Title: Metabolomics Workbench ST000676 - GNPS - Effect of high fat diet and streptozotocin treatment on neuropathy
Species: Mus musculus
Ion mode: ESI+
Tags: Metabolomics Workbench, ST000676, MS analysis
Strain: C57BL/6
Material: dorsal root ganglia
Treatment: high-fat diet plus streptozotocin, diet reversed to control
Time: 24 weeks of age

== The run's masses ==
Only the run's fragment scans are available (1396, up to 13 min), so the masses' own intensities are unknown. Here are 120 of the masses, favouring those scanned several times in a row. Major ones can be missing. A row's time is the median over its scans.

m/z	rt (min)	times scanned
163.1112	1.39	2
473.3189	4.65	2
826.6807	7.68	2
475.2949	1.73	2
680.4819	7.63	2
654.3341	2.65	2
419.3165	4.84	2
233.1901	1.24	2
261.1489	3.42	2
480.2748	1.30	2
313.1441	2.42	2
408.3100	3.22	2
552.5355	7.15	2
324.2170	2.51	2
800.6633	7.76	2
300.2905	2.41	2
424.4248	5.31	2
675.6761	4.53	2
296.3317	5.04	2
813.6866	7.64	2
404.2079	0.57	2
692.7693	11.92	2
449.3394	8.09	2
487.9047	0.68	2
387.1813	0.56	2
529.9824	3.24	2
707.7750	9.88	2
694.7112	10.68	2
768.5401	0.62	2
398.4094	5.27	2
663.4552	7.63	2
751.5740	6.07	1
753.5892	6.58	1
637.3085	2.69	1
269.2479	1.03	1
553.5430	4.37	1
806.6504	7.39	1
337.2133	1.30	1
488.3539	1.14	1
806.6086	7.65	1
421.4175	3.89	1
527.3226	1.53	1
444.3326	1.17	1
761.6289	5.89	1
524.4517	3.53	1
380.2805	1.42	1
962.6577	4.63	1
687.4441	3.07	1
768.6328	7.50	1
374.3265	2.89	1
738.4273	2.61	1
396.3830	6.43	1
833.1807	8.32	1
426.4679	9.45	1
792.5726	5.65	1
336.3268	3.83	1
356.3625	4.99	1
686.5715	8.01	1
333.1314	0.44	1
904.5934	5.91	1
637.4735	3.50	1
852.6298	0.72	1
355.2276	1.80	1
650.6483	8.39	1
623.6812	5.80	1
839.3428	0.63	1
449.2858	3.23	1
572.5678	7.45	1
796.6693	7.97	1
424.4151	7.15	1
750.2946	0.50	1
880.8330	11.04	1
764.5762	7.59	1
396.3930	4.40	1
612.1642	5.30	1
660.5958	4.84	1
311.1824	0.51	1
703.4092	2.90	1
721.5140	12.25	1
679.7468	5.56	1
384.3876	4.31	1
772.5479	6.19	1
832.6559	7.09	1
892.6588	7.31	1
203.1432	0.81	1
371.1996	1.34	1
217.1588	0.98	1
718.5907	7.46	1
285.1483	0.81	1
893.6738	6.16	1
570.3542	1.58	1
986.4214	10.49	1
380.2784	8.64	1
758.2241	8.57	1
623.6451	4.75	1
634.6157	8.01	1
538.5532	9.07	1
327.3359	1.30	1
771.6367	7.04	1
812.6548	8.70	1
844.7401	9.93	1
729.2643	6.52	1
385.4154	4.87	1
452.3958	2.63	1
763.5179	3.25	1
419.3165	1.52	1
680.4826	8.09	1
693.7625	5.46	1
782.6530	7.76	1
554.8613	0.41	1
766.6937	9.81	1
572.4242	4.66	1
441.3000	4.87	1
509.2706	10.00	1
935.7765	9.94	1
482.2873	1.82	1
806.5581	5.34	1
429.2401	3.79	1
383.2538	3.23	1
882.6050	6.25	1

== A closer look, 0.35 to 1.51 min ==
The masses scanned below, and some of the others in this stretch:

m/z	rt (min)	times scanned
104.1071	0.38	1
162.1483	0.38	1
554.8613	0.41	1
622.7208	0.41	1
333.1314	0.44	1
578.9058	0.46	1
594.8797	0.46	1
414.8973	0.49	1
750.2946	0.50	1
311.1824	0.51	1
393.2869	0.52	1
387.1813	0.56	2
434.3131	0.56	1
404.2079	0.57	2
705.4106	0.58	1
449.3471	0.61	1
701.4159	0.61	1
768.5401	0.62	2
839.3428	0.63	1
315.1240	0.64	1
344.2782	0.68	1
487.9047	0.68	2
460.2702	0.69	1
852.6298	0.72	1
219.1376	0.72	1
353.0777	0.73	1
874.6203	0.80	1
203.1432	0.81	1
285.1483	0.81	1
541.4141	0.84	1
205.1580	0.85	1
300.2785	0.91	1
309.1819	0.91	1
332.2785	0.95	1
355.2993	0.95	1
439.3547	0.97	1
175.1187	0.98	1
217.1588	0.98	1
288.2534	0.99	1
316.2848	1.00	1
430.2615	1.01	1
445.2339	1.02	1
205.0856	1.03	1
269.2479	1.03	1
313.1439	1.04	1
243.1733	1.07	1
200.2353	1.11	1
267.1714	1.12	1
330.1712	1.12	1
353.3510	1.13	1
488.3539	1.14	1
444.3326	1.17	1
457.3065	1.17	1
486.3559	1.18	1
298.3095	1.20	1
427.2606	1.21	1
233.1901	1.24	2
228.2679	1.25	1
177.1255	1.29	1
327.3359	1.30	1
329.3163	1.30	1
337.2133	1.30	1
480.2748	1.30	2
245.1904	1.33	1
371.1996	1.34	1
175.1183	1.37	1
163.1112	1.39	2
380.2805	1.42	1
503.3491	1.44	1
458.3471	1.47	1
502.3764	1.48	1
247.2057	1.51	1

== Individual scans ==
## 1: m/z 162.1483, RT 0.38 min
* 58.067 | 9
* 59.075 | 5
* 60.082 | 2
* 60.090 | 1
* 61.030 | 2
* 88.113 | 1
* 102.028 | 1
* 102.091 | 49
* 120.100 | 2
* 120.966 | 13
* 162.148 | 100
Composition C8H20NO2+; not identified further. (p = 0.99).
Possible structures for C8H20NO2 [M]+ (probability):
- CCCOC(O)C[N+](C)(C)C (in silico): 14%
- CC(C)OC(O)C[N+](C)(C)C (in silico): 7%
- 2,4-dihydroxypentyl(trimethyl)azanium, CC(O)CC(O)C[N+](C)(C)C: 4%
- other: 75%

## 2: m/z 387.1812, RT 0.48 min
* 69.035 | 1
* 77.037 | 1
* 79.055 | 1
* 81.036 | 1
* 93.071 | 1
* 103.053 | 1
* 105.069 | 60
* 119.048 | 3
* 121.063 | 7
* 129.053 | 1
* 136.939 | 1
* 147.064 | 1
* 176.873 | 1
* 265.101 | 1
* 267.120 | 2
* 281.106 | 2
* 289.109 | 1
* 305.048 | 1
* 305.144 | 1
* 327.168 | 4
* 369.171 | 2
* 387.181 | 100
[M+H]+ of C22H26O6; best candidate, uncertain: Cc1ccc(C2OC3COC(c4ccc(C)cc4)OC3C(C(O)CO)O2)cc1. This scan alone may not settle the call. (p = 0.56).
Possible structures for C22H26O6 [M+H]+ (probability):
- Cc1ccc(C2OC3COC(c4ccc(C)cc4)OC3C(C(O)CO)O2)cc1: 56%
- Cc1ccc(COC2OC3COC(c4ccc(C)cc4)OC3C(O)C2O)cc1: 4%
- other: 40%

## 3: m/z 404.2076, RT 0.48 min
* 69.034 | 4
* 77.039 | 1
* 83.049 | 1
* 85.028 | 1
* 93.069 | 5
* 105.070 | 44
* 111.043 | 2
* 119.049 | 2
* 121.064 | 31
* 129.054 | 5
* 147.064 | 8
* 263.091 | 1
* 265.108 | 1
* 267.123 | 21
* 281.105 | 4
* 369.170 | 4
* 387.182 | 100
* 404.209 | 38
Comes out with scan 2, and the two masses fit one molecule, C22H26O6, as [M+H]+ there and [M+NH4]+ here. So this ion is probably C22H30NO6+.
Possible structures for C22H26O6 [M+NH4]+ (probability):
- Cc1ccc(C2OC3COC(c4ccc(C)cc4)OC3C(C(O)CO)O2)cc1: 47%
- Cc1cccc(C2OC3COC(c4cccc(C)c4)OC3C(C(O)CO)O2)c1: 6%
- Cc1ccccc1C1OC2COC(c3ccccc3C)OC2C(C(O)CO)O1: 5%
- Cc1ccc(C2OCC(C3OC(c4ccc(C)cc4)OC3C(O)CO)O2)cc1: 4%
- other: 38%

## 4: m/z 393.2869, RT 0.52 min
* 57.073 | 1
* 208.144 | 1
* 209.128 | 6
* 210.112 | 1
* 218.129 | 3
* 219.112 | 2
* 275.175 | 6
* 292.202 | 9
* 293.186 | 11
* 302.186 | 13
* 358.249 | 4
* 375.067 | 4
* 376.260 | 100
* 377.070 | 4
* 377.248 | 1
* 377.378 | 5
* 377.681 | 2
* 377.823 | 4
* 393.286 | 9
Composition C21H37N4O3+; not identified further. (p = 0.97) Likely class: Benzene and substituted derivatives.

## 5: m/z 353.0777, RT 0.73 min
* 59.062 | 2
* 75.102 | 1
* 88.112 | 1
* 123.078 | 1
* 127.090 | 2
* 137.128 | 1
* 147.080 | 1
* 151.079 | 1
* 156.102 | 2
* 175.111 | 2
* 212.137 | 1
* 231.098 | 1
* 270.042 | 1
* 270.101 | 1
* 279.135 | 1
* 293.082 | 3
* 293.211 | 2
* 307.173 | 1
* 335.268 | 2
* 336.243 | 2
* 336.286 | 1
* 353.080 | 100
By mass alone: 88.112 C5H14N+. No confident formula. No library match.

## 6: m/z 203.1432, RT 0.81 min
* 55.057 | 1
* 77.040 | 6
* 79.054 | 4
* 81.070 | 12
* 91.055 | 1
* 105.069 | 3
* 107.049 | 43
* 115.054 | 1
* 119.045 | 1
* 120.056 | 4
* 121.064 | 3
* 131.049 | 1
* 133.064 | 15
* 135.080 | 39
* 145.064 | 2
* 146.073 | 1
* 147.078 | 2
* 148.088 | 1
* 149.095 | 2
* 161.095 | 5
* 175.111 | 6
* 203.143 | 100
Composition C14H19O+; not identified further. (p = 1.00)

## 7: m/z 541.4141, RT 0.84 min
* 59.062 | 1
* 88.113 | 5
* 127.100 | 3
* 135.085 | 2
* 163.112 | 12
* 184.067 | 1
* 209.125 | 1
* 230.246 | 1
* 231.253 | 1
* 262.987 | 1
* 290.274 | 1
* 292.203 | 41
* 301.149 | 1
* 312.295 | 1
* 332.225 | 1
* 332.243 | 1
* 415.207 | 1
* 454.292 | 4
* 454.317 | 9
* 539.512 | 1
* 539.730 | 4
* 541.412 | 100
By mass alone: 163.112 C11H15O+, 88.113 C5H14N+. No confident formula. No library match.

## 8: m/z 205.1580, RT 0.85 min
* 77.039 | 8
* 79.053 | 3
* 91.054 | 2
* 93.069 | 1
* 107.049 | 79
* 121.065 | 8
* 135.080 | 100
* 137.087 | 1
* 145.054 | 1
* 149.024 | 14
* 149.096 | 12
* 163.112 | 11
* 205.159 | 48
Composition C14H21O+; not identified further. (p = 1.00)

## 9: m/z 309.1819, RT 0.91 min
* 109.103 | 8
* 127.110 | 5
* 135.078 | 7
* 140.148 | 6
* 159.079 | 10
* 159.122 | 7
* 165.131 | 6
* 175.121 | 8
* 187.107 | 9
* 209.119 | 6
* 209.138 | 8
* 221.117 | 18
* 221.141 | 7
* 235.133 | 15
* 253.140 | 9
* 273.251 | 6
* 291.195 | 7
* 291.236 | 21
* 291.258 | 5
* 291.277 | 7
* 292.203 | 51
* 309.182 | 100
No confident formula. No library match.

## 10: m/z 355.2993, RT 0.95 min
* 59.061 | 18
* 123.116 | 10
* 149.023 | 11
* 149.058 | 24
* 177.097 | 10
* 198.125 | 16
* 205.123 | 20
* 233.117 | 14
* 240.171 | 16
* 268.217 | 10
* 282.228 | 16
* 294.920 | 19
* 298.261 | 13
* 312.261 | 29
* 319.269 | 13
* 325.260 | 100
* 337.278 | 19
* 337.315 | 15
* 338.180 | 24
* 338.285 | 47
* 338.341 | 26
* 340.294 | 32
By mass alone: 123.116 C9H15+, 59.061 C2H7N2+. No confident formula. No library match.

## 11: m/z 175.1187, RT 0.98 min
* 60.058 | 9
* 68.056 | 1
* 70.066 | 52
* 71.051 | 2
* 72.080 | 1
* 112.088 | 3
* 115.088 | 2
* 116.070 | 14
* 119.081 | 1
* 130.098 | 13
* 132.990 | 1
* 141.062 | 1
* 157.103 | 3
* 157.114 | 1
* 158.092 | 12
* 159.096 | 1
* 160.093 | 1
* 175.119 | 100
Neutral formula C6H14N4O2 ([M+H]+); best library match Arginine, SMILES N=C(N)NCCCC(N)C(=O)O. Belongs to Organic acids and derivatives / Carboxylic acids and derivatives.

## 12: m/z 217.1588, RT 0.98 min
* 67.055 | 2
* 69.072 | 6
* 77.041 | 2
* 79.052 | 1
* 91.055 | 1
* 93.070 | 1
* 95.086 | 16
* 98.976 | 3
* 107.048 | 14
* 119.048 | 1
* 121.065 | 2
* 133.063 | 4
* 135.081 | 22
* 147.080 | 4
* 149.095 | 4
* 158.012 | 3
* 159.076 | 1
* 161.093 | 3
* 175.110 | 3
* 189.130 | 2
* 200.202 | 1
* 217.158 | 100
Composition C15H21O+; not identified further. (p = 1.00)

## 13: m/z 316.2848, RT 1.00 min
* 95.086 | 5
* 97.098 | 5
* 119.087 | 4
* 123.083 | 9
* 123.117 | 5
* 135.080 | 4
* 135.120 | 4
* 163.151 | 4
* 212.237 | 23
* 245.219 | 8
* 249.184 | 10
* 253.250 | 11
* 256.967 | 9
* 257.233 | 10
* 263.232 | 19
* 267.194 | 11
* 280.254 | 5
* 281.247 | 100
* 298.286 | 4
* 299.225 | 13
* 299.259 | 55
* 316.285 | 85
Composition C18H38NO3+; not identified further. (p = 1.00)

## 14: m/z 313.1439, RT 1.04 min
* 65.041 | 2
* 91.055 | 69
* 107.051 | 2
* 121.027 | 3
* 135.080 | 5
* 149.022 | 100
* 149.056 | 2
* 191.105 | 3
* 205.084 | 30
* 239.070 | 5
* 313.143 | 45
Likely Benzyl butyl phthalate, CCCCOC(=O)c1ccccc1C(=O)OCc1ccccc1 or a close isomer (C19H20O4, [M+H]+). (p = 0.72) Likely class: Benzene and substituted derivatives.

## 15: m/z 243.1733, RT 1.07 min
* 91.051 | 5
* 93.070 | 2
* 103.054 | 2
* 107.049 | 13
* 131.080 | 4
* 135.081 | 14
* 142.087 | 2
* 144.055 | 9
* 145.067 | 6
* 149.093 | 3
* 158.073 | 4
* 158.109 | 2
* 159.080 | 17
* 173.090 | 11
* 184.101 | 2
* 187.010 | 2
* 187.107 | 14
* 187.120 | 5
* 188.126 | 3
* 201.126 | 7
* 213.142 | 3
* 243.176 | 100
Neutral losses: C3H6 to 201.126. By mass alone: 135.081 C9H11O+, 103.054 C8H7+, 93.070 C7H9+. No confident formula. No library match.

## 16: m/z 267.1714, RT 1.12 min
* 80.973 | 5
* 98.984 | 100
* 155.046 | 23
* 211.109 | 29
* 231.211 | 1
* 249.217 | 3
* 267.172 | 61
C12H27O4P, seen as [M+H]+; assigned to Tributyl phosphate, CCCCOP(=O)(OCCCC)OCCCC. (p = 0.92). Likely class: Organic phosphoric acids and derivatives.
Possible structures for C12H27O4P [M+H]+ (probability):
- Tributyl phosphate, CCCCOP(=O)(OCCCC)OCCCC: 92%
- other: 8%

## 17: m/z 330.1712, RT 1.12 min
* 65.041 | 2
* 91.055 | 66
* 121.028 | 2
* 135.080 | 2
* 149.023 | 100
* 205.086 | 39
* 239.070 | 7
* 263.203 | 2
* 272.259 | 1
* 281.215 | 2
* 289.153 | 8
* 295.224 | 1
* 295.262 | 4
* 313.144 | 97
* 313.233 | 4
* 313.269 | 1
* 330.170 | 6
Elutes with scan 14, and the two masses fit one molecule, C19H20O4, as [M+H]+ there and [M+NH4]+ here. [M+NH4]+ of C19H20O4: Benzyl butyl phthalate, CCCCOC(=O)c1ccccc1C(=O)OCc1ccccc1, or an isomer much like it. (p = 0.99) Likely class: Benzene and substituted derivatives.

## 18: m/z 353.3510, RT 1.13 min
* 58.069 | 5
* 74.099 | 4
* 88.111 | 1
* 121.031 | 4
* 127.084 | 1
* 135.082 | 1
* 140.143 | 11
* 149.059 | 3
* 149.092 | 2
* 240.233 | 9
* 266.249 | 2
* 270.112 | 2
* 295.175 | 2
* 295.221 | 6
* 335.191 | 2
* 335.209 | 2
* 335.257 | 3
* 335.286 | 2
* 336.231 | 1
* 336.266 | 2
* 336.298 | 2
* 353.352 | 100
By mass alone: 140.143 C9H18N+. No confident formula. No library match.

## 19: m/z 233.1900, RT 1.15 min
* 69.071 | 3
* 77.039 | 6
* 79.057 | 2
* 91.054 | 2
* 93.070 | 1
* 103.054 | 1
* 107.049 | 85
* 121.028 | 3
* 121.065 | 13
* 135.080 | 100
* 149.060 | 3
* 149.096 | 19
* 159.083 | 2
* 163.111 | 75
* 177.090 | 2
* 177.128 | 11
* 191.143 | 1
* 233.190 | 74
Composition C16H25O+; not identified further. (p = 1.00).
Possible structures for C16H24O [M+H]+ (probability):
- 6-ethoxy-1,1,4,4-tetramethyl-2,3-dihydronaphthalene, CCOc1ccc2c(c1)C(C)(C)CCC2(C)C: 6%
- 3-ethyl-5,5,8,8-tetramethyl-6,7-dihydronaphthalen-2-ol, CCc1cc2c(cc1O)C(C)(C)CCC2(C)C: 5%
- other: 89%

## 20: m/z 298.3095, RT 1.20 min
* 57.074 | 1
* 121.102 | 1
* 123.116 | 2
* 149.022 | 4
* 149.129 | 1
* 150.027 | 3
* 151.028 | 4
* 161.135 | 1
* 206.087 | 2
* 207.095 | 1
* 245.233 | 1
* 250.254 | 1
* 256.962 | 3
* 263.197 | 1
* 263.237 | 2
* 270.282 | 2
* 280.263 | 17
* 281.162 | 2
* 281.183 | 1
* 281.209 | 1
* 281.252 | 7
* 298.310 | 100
Best ion formula, uncertain: C19H40NO+. This scan alone may not settle the call.

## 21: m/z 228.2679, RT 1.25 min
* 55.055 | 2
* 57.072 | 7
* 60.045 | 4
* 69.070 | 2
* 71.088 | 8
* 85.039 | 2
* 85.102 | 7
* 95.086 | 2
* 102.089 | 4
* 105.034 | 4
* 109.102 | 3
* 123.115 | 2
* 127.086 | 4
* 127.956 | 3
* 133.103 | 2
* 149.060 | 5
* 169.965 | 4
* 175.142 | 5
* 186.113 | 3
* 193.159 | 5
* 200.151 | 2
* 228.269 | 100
No confident formula. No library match.

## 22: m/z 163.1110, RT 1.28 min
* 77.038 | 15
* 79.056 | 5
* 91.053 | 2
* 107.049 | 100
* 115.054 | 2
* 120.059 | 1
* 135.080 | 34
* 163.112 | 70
Composition C11H15O+; not identified further. (p = 1.00)

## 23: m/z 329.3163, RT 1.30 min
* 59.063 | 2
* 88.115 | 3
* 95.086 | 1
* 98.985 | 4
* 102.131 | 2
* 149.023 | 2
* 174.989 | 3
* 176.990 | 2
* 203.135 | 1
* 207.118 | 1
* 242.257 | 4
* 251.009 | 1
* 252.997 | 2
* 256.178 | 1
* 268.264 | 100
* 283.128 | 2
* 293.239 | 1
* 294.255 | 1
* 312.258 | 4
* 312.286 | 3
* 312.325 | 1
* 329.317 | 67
Best ion formula, uncertain: C19H41N2O2+. Another ion of the same compound would help confirm this. (p = 0.73)

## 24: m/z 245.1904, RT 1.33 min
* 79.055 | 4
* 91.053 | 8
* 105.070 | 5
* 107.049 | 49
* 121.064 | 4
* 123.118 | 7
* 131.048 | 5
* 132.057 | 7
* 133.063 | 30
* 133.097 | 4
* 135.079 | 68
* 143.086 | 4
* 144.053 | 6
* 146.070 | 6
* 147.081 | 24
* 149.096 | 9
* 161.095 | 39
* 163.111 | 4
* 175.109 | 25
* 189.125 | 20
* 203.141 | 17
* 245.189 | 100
Composition C17H25O+; not identified further. (p = 0.98)

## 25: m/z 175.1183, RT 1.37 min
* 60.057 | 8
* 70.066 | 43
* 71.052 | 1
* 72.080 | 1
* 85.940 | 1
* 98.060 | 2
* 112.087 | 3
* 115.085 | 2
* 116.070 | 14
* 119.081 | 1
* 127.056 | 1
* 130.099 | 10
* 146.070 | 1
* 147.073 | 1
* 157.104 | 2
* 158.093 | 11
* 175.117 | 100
[M+H]+, C6H14N4O2, N=C(N)NCCCC(N)C(=O)O, Arginine [level 2]. Compound class: Organic acids and derivatives > Carboxylic acids and derivatives.

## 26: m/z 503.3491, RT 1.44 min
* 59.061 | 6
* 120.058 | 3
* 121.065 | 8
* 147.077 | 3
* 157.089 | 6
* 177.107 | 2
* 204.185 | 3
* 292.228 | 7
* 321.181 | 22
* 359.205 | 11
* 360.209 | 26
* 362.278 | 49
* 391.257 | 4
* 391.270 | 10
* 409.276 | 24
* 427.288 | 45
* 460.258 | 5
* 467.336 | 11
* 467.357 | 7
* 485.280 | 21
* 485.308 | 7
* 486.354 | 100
By mass alone: 121.065 C8H9O+, 59.061 C2H7N2+. No confident formula. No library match.

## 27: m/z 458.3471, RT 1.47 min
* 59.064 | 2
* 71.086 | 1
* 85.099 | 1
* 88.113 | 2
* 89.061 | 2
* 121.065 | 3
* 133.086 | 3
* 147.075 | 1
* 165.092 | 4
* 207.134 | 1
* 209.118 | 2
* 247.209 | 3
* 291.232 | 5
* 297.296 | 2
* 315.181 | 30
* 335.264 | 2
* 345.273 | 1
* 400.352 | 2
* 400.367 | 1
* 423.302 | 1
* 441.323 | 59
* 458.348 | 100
C25H48NO6+; most likely C25H44O6 as [M+NH4]+. No structure assigned. (p = 0.99). Likely class: Benzene and substituted derivatives.
Possible structures for C25H44O6 [M+NH4]+ (probability):
- CCCCCCC(C)(C)c1ccc(OCCOCCOCCOCCOCCO)cc1: 50%
- CCCCCCCCCc1ccc(OCCOCCOCCOCCOCCO)cc1: 6%
- CCC(C)CCC(CC)c1ccc(OCCOCCOCCOCCOCCO)cc1: 4%
- CCCCCC(C)(CC)c1ccc(OCCOCCOCCOCCOCCO)cc1: 4%
- other: 36%

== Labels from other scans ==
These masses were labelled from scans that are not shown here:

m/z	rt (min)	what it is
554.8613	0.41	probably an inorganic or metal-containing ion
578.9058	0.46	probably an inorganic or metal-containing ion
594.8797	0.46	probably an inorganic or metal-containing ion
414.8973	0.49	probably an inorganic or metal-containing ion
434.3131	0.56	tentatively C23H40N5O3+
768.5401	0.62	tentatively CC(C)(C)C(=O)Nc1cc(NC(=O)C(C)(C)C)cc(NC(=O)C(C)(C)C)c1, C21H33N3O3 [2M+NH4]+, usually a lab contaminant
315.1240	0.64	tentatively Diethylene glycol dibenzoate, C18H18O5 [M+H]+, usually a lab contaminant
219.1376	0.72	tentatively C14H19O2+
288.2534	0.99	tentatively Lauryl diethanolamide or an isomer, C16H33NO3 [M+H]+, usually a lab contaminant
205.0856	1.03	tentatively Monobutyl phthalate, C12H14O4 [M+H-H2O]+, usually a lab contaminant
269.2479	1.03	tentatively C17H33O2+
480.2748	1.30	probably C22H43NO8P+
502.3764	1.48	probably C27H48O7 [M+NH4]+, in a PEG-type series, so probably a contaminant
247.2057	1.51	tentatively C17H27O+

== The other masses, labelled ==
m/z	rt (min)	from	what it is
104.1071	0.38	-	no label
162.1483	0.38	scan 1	C8H20NO2+
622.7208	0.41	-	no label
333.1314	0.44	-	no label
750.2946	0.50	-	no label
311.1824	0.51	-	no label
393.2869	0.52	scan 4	C21H37N4O3+
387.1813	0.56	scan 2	tentatively Cc1ccc(C2OC3COC(c4ccc(C)cc4)OC3C(C(O)CO)O2)cc1, C22H26O6 [M+H]+
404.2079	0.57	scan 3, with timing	probably [M+NH4]+ of the molecule that gives 387.1813 (C22H26O6)
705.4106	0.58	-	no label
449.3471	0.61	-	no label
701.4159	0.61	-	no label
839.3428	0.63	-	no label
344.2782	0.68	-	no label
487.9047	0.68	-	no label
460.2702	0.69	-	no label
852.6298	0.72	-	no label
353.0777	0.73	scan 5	no label
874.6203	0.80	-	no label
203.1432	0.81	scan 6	C14H19O+
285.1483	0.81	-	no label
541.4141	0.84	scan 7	no label
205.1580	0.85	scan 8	C14H21O+
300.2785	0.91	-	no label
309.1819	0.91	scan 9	no label
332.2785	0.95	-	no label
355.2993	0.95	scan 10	no label
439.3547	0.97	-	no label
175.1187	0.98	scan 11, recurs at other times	putatively Arginine, C6H14N4O2 [M+H]+ (perhaps background, or a peak's tail)
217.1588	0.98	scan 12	C15H21O+
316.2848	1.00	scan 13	C18H38NO3+
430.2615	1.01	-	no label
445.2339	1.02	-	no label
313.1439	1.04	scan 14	likely Benzyl butyl phthalate or an isomer, C19H20O4 [M+H]+, usually a lab contaminant
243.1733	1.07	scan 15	no label
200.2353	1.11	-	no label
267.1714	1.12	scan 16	Tributyl phosphate, C12H27O4P [M+H]+, usually a lab contaminant
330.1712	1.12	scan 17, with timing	probably [M+NH4]+ of the molecule that gives 313.1439 (likely Benzyl butyl phthalate or an isomer), usually a lab contaminant
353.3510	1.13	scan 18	no label
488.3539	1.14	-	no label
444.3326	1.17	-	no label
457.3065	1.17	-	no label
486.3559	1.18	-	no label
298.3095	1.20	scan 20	tentatively C19H40NO+
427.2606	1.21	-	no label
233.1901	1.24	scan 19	C16H25O+
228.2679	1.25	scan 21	no label
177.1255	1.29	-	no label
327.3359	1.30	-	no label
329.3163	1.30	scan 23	tentatively C19H41N2O2+
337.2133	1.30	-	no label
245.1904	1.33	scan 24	C17H25O+
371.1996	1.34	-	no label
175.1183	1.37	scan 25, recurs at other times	putatively Arginine, C6H14N4O2 [M+H]+ (perhaps background, or a peak's tail)
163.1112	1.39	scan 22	C11H15O+
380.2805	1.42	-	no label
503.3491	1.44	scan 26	no label
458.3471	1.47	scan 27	probably C25H44O6 [M+NH4]+, in a PEG-type series, so probably a contaminant

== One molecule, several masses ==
- At 0.56 min, 2 masses probably come from one molecule, tentatively Cc1ccc(C2OC3COC(c4ccc(C)cc4)OC3C(C(O)CO)O2)cc1 (C22H26O6): 387.1813 [M+H]+ and 404.2079 [M+NH4]+.
- At 1.04 min, 2 masses probably come from one molecule, likely Benzyl butyl phthalate or an isomer (C19H20O4), usually a lab contaminant: 313.1439 [M+H]+ and 330.1712 [M+NH4]+.